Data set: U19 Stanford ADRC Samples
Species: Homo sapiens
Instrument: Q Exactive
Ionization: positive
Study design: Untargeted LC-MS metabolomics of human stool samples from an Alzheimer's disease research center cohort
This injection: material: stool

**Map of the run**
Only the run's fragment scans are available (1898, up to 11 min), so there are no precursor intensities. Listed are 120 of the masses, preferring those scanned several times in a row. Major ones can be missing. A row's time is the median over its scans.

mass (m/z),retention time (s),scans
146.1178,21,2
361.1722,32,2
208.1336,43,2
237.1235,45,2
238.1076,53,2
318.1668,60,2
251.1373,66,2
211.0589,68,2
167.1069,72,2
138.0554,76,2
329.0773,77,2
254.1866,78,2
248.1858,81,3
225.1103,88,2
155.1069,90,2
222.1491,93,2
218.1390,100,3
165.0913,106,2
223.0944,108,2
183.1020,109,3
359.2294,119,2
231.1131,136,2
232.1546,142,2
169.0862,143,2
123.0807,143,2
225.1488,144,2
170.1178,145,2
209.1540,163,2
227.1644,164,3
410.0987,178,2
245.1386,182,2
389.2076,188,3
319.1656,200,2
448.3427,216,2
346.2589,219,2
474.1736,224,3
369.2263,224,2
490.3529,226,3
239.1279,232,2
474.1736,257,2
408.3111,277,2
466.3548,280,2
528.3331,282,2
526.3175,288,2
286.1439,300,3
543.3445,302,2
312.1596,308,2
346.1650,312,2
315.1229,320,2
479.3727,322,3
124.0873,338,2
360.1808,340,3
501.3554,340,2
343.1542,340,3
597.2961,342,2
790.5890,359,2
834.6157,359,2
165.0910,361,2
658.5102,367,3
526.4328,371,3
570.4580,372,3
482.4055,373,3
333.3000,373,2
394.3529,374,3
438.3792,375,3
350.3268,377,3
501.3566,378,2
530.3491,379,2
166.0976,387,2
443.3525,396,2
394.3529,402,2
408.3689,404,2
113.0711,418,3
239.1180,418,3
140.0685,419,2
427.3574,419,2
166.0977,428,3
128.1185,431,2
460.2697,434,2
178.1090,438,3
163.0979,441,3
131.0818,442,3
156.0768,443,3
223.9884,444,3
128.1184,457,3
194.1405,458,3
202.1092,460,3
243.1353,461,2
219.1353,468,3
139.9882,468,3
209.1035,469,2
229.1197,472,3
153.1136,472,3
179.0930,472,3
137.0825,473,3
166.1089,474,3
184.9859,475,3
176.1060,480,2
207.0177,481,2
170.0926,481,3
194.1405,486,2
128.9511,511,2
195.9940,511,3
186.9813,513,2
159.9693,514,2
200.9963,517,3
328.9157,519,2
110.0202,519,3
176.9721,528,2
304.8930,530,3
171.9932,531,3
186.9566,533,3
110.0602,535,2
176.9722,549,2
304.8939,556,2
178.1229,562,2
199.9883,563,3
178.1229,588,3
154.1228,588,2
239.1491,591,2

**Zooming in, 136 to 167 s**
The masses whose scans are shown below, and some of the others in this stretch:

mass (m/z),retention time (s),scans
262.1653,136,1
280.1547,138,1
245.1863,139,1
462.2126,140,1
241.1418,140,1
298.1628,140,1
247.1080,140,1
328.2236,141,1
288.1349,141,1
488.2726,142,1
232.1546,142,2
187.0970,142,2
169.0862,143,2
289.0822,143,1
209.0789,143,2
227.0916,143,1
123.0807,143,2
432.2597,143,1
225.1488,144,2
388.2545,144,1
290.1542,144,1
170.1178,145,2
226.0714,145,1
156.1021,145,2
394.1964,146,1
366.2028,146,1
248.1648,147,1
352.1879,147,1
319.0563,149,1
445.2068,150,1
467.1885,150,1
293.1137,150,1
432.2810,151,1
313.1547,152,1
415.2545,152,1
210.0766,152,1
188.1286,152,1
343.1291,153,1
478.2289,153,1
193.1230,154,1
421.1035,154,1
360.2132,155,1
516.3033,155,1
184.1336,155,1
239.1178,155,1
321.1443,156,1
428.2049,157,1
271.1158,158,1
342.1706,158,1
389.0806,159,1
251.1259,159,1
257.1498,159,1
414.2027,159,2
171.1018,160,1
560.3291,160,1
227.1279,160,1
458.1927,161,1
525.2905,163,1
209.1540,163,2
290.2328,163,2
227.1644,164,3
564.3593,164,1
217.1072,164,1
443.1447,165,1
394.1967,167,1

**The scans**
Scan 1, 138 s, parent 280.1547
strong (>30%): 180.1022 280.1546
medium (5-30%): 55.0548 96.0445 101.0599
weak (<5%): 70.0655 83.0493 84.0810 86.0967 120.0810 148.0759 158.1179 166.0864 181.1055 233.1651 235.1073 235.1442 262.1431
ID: Ion formula probably C15H22NO4+. (p = 0.74).
Peak formulas, by exact mass: 280.1546 C15H22NO4+ precursor; 180.1022 C10H14NO2+; 166.0864 C9H12NO2+; 158.1179 C8H16NO2+; 148.0759 C9H10NO+; 120.0810 C8H10N+; 101.0599 C5H9O2+; 96.0445 C5H6NO+; 86.0967 C5H12N+; 84.0810 C5H10N+; 83.0493 C5H7O+; 70.0655 C4H8N+; 55.0548 C4H7+

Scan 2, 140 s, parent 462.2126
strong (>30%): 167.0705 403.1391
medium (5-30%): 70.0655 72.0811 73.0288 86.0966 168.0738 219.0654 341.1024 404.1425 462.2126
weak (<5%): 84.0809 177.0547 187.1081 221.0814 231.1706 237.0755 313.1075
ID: Formula candidates: C24H32NO8+, score 0.60. Assuming C24H32NO8+: fragment formulas: 403.1391 C21H23O8+, 219.0654 C12H11O4+, 167.0705 C9H11O3+, 73.0288 C3H5O2+. Mass differences fit C3H9N to 403.1391.

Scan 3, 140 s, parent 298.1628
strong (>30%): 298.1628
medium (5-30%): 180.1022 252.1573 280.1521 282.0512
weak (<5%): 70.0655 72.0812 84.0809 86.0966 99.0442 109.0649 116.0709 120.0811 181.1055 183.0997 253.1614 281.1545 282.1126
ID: Ion formula probably C13H25NNaO5+. This ion alone may not settle the call. (p = 0.85).
Peak formulas, by exact mass: 298.1628 C13H25NNaO5+ precursor; 280.1521 C13H23NNaO4+ loss of H2O; 252.1573 C12H23NNaO3+ loss of CH2O2; 183.0997 C8H16NaO3+; 180.1022 C10H14NO2+; 120.0811 C8H10N+; 116.0709 C5H10NO2+; 109.0649 C7H9O+; 99.0442 C5H7O2+; 86.0966 C5H12N+; 84.0809 C5H10N+; 72.0812 C4H10N+; 70.0655 C4H8N+

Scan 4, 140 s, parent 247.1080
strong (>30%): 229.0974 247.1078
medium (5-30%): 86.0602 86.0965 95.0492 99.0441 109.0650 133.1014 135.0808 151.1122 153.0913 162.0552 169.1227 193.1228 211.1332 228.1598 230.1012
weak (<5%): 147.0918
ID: Ion C13H15N2O3+, likely [M+H]+ of C13H14N2O3; structure open. (p = 0.84).
Peak formulas, by exact mass: 247.1078 C13H15N2O3+ precursor; 229.0974 C13H13N2O2+ loss of H2O; 162.0552 C9H8NO2+ loss of C4H7NO; 153.0913 C9H13O2+ loss of C4H2N2O; 151.1122 C10H15O+ loss of C3N2O2; 147.0918 C9H11N2+; 135.0808 C9H11O+; 133.1014 C10H13+; 109.0650 C7H9O+; 99.0441 C5H7O2+; 95.0492 C6H7O+; 86.0602 C4H8NO+

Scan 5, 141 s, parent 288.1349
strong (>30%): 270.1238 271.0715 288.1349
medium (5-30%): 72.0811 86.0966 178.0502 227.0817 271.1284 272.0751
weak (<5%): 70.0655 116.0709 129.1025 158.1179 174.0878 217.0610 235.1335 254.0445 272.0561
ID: Ion formula probably C15H18N3O3+. (p = 0.59).
Peak formulas, by exact mass: 288.1349 C15H18N3O3+ precursor; 270.1238 C15H16N3O2+ loss of H2O; 227.0817 C13H11N2O2+ loss of C2H7NO; 217.0610 C11H9N2O3+ loss of C4H9N; 178.0502 C9H8NO3+; 116.0709 C5H10NO2+; 86.0966 C5H12N+; 72.0811 C4H10N+; 70.0655 C4H8N+

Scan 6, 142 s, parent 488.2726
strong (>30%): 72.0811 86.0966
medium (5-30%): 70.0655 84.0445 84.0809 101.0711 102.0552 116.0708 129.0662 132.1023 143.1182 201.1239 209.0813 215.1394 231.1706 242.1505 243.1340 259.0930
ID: Ion C21H38N5O8+, likely [M+H]+ of C21H37N5O8; structure open. (p = 0.93).
Peak formulas, by exact mass: 259.0930 C10H15N2O6+; 243.1340 C11H19N2O4+; 242.1505 C11H20N3O3+; 231.1706 C11H23N2O3+; 215.1394 C10H19N2O3+; 209.0813 C11H13O4+; 201.1239 C9H17N2O3+; 143.1182 C7H15N2O+; 132.1023 C6H14NO2+; 129.0662 C5H9N2O2+; 116.0708 C5H10NO2+; 102.0552 C4H8NO2+; 101.0711 C4H9N2O+; 86.0966 C5H12N+; 84.0809 C5H10N+; 84.0445 C4H6NO+; 72.0811 C4H10N+; 70.0655 C4H8N+

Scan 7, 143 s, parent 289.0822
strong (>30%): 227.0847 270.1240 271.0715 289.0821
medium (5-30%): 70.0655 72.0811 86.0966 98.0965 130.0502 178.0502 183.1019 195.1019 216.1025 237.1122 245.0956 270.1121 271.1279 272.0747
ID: Ion formula probably C14H13N2O5+.

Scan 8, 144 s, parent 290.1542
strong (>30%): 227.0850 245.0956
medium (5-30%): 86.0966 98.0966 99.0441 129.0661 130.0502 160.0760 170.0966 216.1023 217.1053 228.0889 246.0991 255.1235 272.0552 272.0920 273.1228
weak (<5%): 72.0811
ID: Mass differences fit C2H7N to 245.0956. Low-mass fragments fit 170.0966 C12H12N+, 130.0502 C5H8NO3+, 129.0661 C5H9N2O2+, 99.0441 C5H7O2+, 98.0966 C6H12N+, 86.0966 C5H12N+.

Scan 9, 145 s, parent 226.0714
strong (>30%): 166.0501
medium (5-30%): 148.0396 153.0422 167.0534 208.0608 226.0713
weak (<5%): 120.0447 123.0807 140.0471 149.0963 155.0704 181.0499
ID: Ion C10H12NO5+, likely [M+H]+ of C10H11NO5; structure open. (p = 0.98). Likely class: Carboxylic acids and derivatives.
Peak formulas, by exact mass: 226.0713 C10H12NO5+ precursor; 208.0608 C10H10NO4+ loss of H2O; 166.0501 C8H8NO3+ loss of C2H4O2; 155.0704 C8H11O3+ loss of C2HNO2; 153.0422 C7H7NO3+•; 148.0396 C8H6NO2+ loss of C2H6O3
Possible structures for C10H11NO5 [M+H]+ (probability): O=C(O)CCNc1cc(C(=O)O)ccc1O (in silico) (0.20); something else (0.80)

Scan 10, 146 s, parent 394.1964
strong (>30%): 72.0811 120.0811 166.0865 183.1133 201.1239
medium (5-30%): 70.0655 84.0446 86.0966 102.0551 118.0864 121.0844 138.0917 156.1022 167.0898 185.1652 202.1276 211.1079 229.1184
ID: [M+H]+, C19H27N3O6, CC(C)C(NC(=O)C(N)CCC(=O)O)C(=O)NC(Cc1ccccc1)C(=O)O, Glu-Val-Phe [level 2].
Peak formulas, by exact mass: 229.1184 C10H17N2O4+ from *C(=O)C(NC(=O)C(N)CCC(=O)O)C(C)C; 211.1079 C10H15N2O3+; 201.1239 C9H17N2O3+ from *C(NC(=O)C(N)CCC(=O)O)C(C)C; 185.1652 C10H21N2O+; 183.1133 C9H15N2O2+; 166.0865 C9H12NO2+ from *NC(Cc1ccccc1)C(=O)O; 156.1022 C8H14NO2+; 138.0917 C8H12NO+; 120.0811 C8H10N+ phenylalanine immonium; 102.0551 C4H8NO2+ from *C(N)CCC(=O)O; 86.0966 C5H12N+; 84.0446 C4H6NO+; 72.0811 C4H10N+ valine immonium; 70.0655 C4H8N+

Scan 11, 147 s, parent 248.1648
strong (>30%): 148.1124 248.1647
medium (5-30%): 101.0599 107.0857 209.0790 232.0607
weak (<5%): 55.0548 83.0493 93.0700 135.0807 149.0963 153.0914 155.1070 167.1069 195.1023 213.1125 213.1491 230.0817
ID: The ion is C15H22NO2+. (p = 0.91).
Peak formulas, by exact mass: 248.1647 C15H22NO2+ precursor; 167.1069 C10H15O2+ loss of C5H7N; 155.1070 C9H15O2+ loss of C6H7N; 153.0914 C9H13O2+ loss of C6H9N; 149.0963 C10H13O+ loss of C5H9NO; 148.1124 C10H14N+; 135.0807 C9H11O+; 107.0857 C8H11+; 101.0599 C5H9O2+; 93.0700 C7H9+; 83.0493 C5H7O+; 55.0548 C4H7+

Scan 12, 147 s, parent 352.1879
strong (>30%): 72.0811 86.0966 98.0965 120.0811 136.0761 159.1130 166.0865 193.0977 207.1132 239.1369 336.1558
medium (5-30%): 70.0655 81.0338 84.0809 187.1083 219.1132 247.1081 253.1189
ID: Ion C17H26N3O5+, likely [M+H]+ of C17H25N3O5; structure open. (p = 0.96).
Peak formulas, by exact mass: 336.1558 C16H22N3O5+ loss of CH4; 253.1189 C12H17N2O4+ loss of C5H9NO; 247.1081 C13H15N2O3+; 219.1132 C12H15N2O2+; 207.1132 C11H15N2O2+; 193.0977 C10H13N2O2+; 187.1083 C8H15N2O3+; 166.0865 C9H12NO2+; 159.1130 C7H15N2O2+; 136.0761 C8H10NO+; 120.0811 C8H10N+; 98.0965 C6H12N+; 86.0966 C5H12N+; 84.0809 C5H10N+; 81.0338 C5H5O+; 72.0811 C4H10N+; 70.0655 C4H8N+

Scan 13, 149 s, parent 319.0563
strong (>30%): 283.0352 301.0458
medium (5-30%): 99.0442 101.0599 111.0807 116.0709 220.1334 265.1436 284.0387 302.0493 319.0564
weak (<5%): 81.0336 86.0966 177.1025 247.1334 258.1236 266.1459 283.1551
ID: Ion C14H11N2O7+, likely [M+H]+ of C14H10N2O7; structure open. (p = 0.92).
Peak formulas, by exact mass: 319.0564 C14H11N2O7+ precursor; 301.0458 C14H9N2O6+ loss of H2O
Possible structures for C14H10N2O7 [M+H]+ (probability): O=C(O)c1cc(N=Nc2cc(C(=O)O)c(O)cc2O)ccc1O (in silico) (0.06); O=C(O)c1cc(N=Nc2ccc(O)c(C(=O)O)c2O)ccc1O (in silico) (0.03); Nc1c(O)cc(N=C2C(=O)C=CC=C2C(=O)O)c(O)c1C(=O)O (0.03); something else (0.88)

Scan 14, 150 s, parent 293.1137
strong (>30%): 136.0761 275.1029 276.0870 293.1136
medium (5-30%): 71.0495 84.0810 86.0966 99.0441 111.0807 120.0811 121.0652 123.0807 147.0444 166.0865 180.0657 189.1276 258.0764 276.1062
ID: Ion C14H17N2O5+, likely [M+H]+ of C14H16N2O5; structure open. (p = 0.72).
Peak formulas, by exact mass: 293.1136 C14H17N2O5+ precursor; 276.0870 C14H14NO5+ loss of NH3; 275.1029 C14H15N2O4+ loss of H2O; 258.0764 C14H12NO4+ loss of H2O + NH3; 189.1276 C13H17O+; 180.0657 C9H10NO3+; 166.0865 C9H12NO2+; 147.0444 C9H7O2+; 136.0761 C8H10NO+; 123.0807 C8H11O+; 121.0652 C8H9O+; 120.0811 C8H10N+; 111.0807 C7H11O+; 99.0441 C5H7O2+; 86.0966 C5H12N+; 84.0810 C5H10N+; 71.0495 C4H7O+

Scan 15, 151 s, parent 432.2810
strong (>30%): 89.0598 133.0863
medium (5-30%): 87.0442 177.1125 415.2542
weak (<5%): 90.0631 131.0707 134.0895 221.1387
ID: Likely Nonaethylene glycol, OCCOCCOCCOCCOCCOCCOCCOCCOCCO (C18H38O10, [M+NH4]+). (p = 0.88).
Peak formulas, by exact mass: 415.2542 C18H39O10+ loss of NH3; 177.1125 C8H17O4+ from *CCOCCOCCOCCO; 133.0863 C6H13O3+ from *CCOCCOCCO; 89.0598 C4H9O2+ from *CCOCCO; 87.0442 C4H7O2+
Possible structures for C18H38O10 [M+NH4]+ (probability): Nonaethylene glycol, OCCOCCOCCOCCOCCOCCOCCOCCOCCO (0.88); something else (0.12)

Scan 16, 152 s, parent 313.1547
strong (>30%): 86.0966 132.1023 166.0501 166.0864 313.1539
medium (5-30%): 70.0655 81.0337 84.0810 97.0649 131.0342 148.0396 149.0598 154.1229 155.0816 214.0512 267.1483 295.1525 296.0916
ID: Ion C18H21N2O3+, likely [M+H]+ of C18H20N2O3; structure open. (p = 0.82).
Peak formulas, by exact mass: 313.1539 C18H21N2O3+ precursor; 214.0512 C12H8NO3+ loss of C6H13N; 166.0864 C9H12NO2+; 166.0501 C8H8NO3+; 155.0816 C7H11N2O2+; 154.1229 C9H16NO+; 149.0598 C9H9O2+; 148.0396 C8H6NO2+; 132.1023 C6H14NO2+; 97.0649 C6H9O+; 86.0966 C5H12N+; 84.0810 C5H10N+; 81.0337 C5H5O+; 70.0655 C4H8N+

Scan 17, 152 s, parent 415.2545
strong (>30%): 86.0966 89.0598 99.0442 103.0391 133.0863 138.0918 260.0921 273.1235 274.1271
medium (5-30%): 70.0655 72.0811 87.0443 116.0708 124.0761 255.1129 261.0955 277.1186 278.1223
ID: Elutes with scan 15, and the two masses fit one molecule, C18H38O10, as [M+NH4]+ there and [M+H]+ here. Without that clue: Low-mass fragments fit 138.0918 C8H12NO+, 133.0863 C6H13O3+, 124.0761 C7H10NO+, 116.0708 C5H10NO2+, 103.0391 C4H7O3+, 99.0442 C5H7O2+, 89.0598 C4H9O2+, 87.0443 C4H7O2+, 86.0966 C5H12N+, 72.0811 C4H10N+, 70.0655 C4H8N+. Possible markers: 133.0863 (polyethylene glycol unit), 89.0598 (polyethylene glycol unit), 86.0966 (leucine or isoleucine immonium).

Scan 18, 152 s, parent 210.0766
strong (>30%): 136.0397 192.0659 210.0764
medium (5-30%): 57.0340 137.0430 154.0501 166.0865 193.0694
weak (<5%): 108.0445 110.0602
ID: Likely 2-hydroxy-5-(propanoylamino)benzoic acid, CCC(=O)Nc1ccc(O)c(C(=O)O)c1 (C10H11NO4, [M+H]+). (p = 0.75).
Peak formulas, by exact mass: 210.0764 C10H12NO4+ precursor; 192.0659 C10H10NO3+ loss of H2O; 166.0865 C9H12NO2+ loss of CO2; 154.0501 C7H8NO3+ from *Nc1ccc(O)c(C(=O)O)c1; 136.0397 C7H6NO2+ loss of C3H6O2; 108.0445 C6H6NO+; 57.0340 C3H5O+
Possible structures for C10H11NO4 [M+H]+ (probability): 2-hydroxy-5-(propanoylamino)benzoic acid, CCC(=O)Nc1ccc(O)c(C(=O)O)c1 (0.75); 5-amino-2-hydroxy-3-propanoylbenzoic acid, CCC(=O)c1cc(N)cc(C(=O)O)c1O (0.05); something else (0.20)

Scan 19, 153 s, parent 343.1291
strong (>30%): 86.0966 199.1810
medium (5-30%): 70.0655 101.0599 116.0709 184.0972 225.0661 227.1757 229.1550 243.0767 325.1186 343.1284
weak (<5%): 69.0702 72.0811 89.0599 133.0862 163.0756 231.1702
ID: Mass differences fit H2O to 325.1186. Low-mass fragments fit 116.0709 C5H10NO2+, 101.0599 C5H9O2+, 86.0966 C5H12N+, 70.0655 C4H8N+. Possible markers: 86.0966 (leucine or isoleucine immonium).

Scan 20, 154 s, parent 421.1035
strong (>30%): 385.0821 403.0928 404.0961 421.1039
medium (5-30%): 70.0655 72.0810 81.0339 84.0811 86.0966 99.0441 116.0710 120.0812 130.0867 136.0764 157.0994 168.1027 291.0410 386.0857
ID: [M+H]+ of C22H16N2O7; a weak lead is C.I. Disperse Blue 27, O=C1c2c(O)ccc(Nc3ccc(CCO)cc3)c2C(=O)c2c([N+](=O)[O-])ccc(O)c21 or something close to it. (p = 0.69).
Peak formulas, by exact mass: 421.1039 C22H17N2O7+ precursor; 403.0928 C22H15N2O6+ loss of H2O; 385.0821 C22H13N2O5+ loss of 2 H2O; 136.0764 C8H10NO+; 120.0812 C8H10N+; 99.0441 C5H7O2+; 81.0339 C5H5O+; 70.0655 C4H8N+
Possible structures for C22H16N2O7 [M+H]+ (probability): C.I. Disperse Blue 27, O=C1c2c(O)ccc(Nc3ccc(CCO)cc3)c2C(=O)c2c([N+](=O)[O-])ccc(O)c21 (0.10); something else (0.90)

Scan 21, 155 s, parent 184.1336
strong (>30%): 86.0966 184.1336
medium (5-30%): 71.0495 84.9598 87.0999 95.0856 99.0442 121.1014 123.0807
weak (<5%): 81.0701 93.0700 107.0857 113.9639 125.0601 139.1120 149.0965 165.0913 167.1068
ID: The ion is C10H18NO2+. (p = 1.00).
Peak formulas, by exact mass: 184.1336 C10H18NO2+ precursor; 123.0807 C8H11O+ loss of C2H7NO; 121.1014 C9H13+ loss of CH5NO2; 107.0857 C8H11+ loss of C2H7NO2; 99.0442 C5H7O2+ loss of C5H11N; 95.0856 C7H11+ loss of C3H7NO2; 71.0495 C4H7O+

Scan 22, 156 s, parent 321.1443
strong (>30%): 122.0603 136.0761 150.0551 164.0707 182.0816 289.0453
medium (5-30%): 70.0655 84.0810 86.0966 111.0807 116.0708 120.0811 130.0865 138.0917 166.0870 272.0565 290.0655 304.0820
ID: Ion C16H21N2O5+, likely [M+NH4]+ of C16H17NO5; structure open. A better scan would help confirm this. (p = 0.73).
Peak formulas, by exact mass: 182.0816 C9H12NO3+; 166.0870 C9H12NO2+; 164.0707 C9H10NO2+; 150.0551 C8H8NO2+; 138.0917 C8H12NO+; 136.0761 C8H10NO+; 130.0865 C6H12NO2+; 122.0603 C7H8NO+; 120.0811 C8H10N+; 116.0708 C5H10NO2+; 111.0807 C7H11O+; 86.0966 C5H12N+; 84.0810 C5H10N+; 70.0655 C4H8N+

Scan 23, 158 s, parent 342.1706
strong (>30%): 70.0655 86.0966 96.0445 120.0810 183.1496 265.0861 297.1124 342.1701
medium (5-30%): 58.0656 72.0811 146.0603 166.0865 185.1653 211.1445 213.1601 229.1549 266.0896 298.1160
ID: The ion is C20H24NO4+. (p = 0.98).
Peak formulas, by exact mass: 342.1701 C20H24NO4+ precursor; 297.1124 C18H17O4+ loss of C2H7N; 265.0861 C17H13O3+; 166.0865 C9H12NO2+; 146.0603 C9H8NO+; 120.0810 C8H10N+; 96.0445 C5H6NO+; 86.0966 C5H12N+; 72.0811 C4H10N+; 70.0655 C4H8N+; 58.0656 C3H8N+

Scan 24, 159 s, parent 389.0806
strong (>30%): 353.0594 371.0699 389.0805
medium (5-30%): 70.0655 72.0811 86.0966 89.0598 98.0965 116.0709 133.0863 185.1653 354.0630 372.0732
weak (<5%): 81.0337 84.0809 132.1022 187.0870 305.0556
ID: Formula candidates: C18H17N2O6S+, score 0.69. Top candidate: [M+H]+ of C18H16N2O6S. Assuming C18H17N2O6S+: fragment formulas: 371.0699 C18H15N2O5S+, 353.0594 C18H13N2O4S+, 116.0709 C5H10NO2+, 89.0598 C4H9O2+, 72.0811 C4H10N+, 70.0655 C4H8N+. Mass differences fit H2O to 371.0699, 2 H2O to 353.0594.

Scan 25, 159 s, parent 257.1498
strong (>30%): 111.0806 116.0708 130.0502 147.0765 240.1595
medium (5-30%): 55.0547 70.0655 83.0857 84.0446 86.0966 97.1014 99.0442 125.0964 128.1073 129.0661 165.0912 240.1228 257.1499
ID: Ion C12H21N2O4+, likely [M+H]+ of C12H20N2O4; structure open. (p = 0.97).
Peak formulas, by exact mass: 257.1499 C12H21N2O4+ precursor; 240.1228 C12H18NO4+ loss of NH3; 165.0912 C10H13O2+ loss of C2H8N2O2; 147.0765 C5H11N2O3+; 130.0502 C5H8NO3+; 129.0661 C5H9N2O2+; 128.1073 C7H14NO+; 125.0964 C8H13O+; 116.0708 C5H10NO2+; 111.0806 C7H11O+; 99.0442 C5H7O2+; 97.1014 C7H13+; 86.0966 C5H12N+; 84.0446 C4H6NO+; 83.0857 C6H11+; 70.0655 C4H8N+; 55.0547 C4H7+
Possible structures for C12H20N2O4 [M+H]+ (probability): N(2)-[(2E)-3-methylhex-2-enoyl]-glutamine, CCCC(C)=CC(=O)NC(CCC(N)=O)C(=O)O (0.14); 5-amino-2-(hept-2-enoylamino)-5-oxopentanoic acid, CCCCC=CC(=O)NC(CCC(N)=O)C(=O)O (in silico) (0.12); something else (0.74)

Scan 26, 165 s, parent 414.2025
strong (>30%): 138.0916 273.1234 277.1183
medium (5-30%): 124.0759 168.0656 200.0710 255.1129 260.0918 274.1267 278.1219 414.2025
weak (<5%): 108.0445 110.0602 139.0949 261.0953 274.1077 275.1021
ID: Formula candidates: C22H28N3O5+, score 0.64. Top candidate: [M+H]+ of C22H27N3O5. Assuming C22H28N3O5+: assigned ions: 277.1183 C14H17N2O4+, 273.1234 C15H17N2O3+, 260.0918 C14H14NO4+, 255.1129 C15H15N2O2+, 200.0710 C12H10NO2+, 168.0656 C8H10NO3+, 138.0916 C8H12NO+, 124.0759 C7H10NO+.

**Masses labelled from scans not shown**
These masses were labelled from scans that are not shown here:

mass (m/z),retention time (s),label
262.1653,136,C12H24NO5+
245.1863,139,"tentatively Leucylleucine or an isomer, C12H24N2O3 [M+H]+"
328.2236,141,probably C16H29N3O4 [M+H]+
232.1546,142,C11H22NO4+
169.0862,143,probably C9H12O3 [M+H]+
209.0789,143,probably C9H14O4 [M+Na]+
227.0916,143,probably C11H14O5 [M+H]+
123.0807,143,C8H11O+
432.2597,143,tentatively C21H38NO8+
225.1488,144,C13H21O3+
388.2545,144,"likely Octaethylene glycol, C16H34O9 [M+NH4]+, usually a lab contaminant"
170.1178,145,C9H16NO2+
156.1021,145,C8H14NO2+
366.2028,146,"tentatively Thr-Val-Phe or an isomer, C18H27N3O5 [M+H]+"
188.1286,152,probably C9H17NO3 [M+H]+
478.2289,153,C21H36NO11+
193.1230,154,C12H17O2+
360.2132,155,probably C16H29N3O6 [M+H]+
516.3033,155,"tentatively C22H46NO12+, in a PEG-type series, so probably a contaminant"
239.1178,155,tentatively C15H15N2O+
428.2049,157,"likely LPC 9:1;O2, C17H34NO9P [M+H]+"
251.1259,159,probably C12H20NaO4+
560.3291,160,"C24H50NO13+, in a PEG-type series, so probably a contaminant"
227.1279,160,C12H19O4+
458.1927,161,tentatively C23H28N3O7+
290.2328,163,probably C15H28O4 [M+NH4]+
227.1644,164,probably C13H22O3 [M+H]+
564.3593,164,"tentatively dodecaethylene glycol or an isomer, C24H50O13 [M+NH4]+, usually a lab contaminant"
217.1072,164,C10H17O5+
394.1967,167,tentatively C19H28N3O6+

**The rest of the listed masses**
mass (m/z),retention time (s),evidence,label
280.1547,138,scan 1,tentatively C15H22NO4+
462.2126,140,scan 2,unassigned
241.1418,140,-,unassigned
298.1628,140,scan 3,tentatively C13H25NNaO5+
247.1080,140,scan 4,probably C13H14N2O3 [M+H]+
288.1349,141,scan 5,tentatively C15H18N3O3+
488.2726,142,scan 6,probably C21H37N5O8 [M+H]+
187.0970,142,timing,probably [M+H]+ of the molecule that gives 209.0789 (C9H14O4)
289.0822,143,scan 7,tentatively C14H13N2O5+
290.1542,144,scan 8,unassigned
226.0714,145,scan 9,probably C10H11NO5 [M+H]+
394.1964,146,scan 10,"putatively Glu-Val-Phe, C19H27N3O6 [M+H]+"
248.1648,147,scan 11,C15H22NO2+
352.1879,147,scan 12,probably C17H25N3O5 [M+H]+
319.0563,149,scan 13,probably C14H10N2O7 [M+H]+
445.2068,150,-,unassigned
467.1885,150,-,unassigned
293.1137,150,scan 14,probably C14H16N2O5 [M+H]+
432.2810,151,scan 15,"likely Nonaethylene glycol, C18H38O10 [M+NH4]+, usually a lab contaminant"
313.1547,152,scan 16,probably C18H20N2O3 [M+H]+
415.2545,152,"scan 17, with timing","probably [M+H]+ of the molecule that gives 432.2810 (likely Nonaethylene glycol), usually a lab contaminant"
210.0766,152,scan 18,"likely 2-hydroxy-5-(propanoylamino)benzoic acid, C10H11NO4 [M+H]+"
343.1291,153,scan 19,unassigned
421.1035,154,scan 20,"tentatively C.I. Disperse Blue 27 or an isomer, C22H16N2O7 [M+H]+"
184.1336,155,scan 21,C10H18NO2+
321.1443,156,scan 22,probably C16H17NO5 [M+NH4]+
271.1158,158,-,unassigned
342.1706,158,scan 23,C20H24NO4+
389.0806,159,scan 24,unassigned
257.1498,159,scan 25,probably C12H20N2O4 [M+H]+
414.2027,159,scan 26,unassigned
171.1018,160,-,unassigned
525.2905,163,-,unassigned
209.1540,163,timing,probably [M+H-H2O]+ of the molecule that gives 227.1644 (C13H22O3)
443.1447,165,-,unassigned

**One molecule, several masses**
- At 143 s, 2 masses probably come from one molecule, C9H14O4: 209.0789 [M+Na]+ and 187.0970 [M+H]+.
- At 151 s, 2 masses probably come from one molecule, likely Nonaethylene glycol (C18H38O10), usually a lab contaminant: 432.2810 [M+NH4]+ and 415.2545 [M+H]+.
- At 164 s, 2 masses probably come from one molecule, C13H22O3: 227.1644 [M+H]+ and 209.1540 [M+H-H2O]+.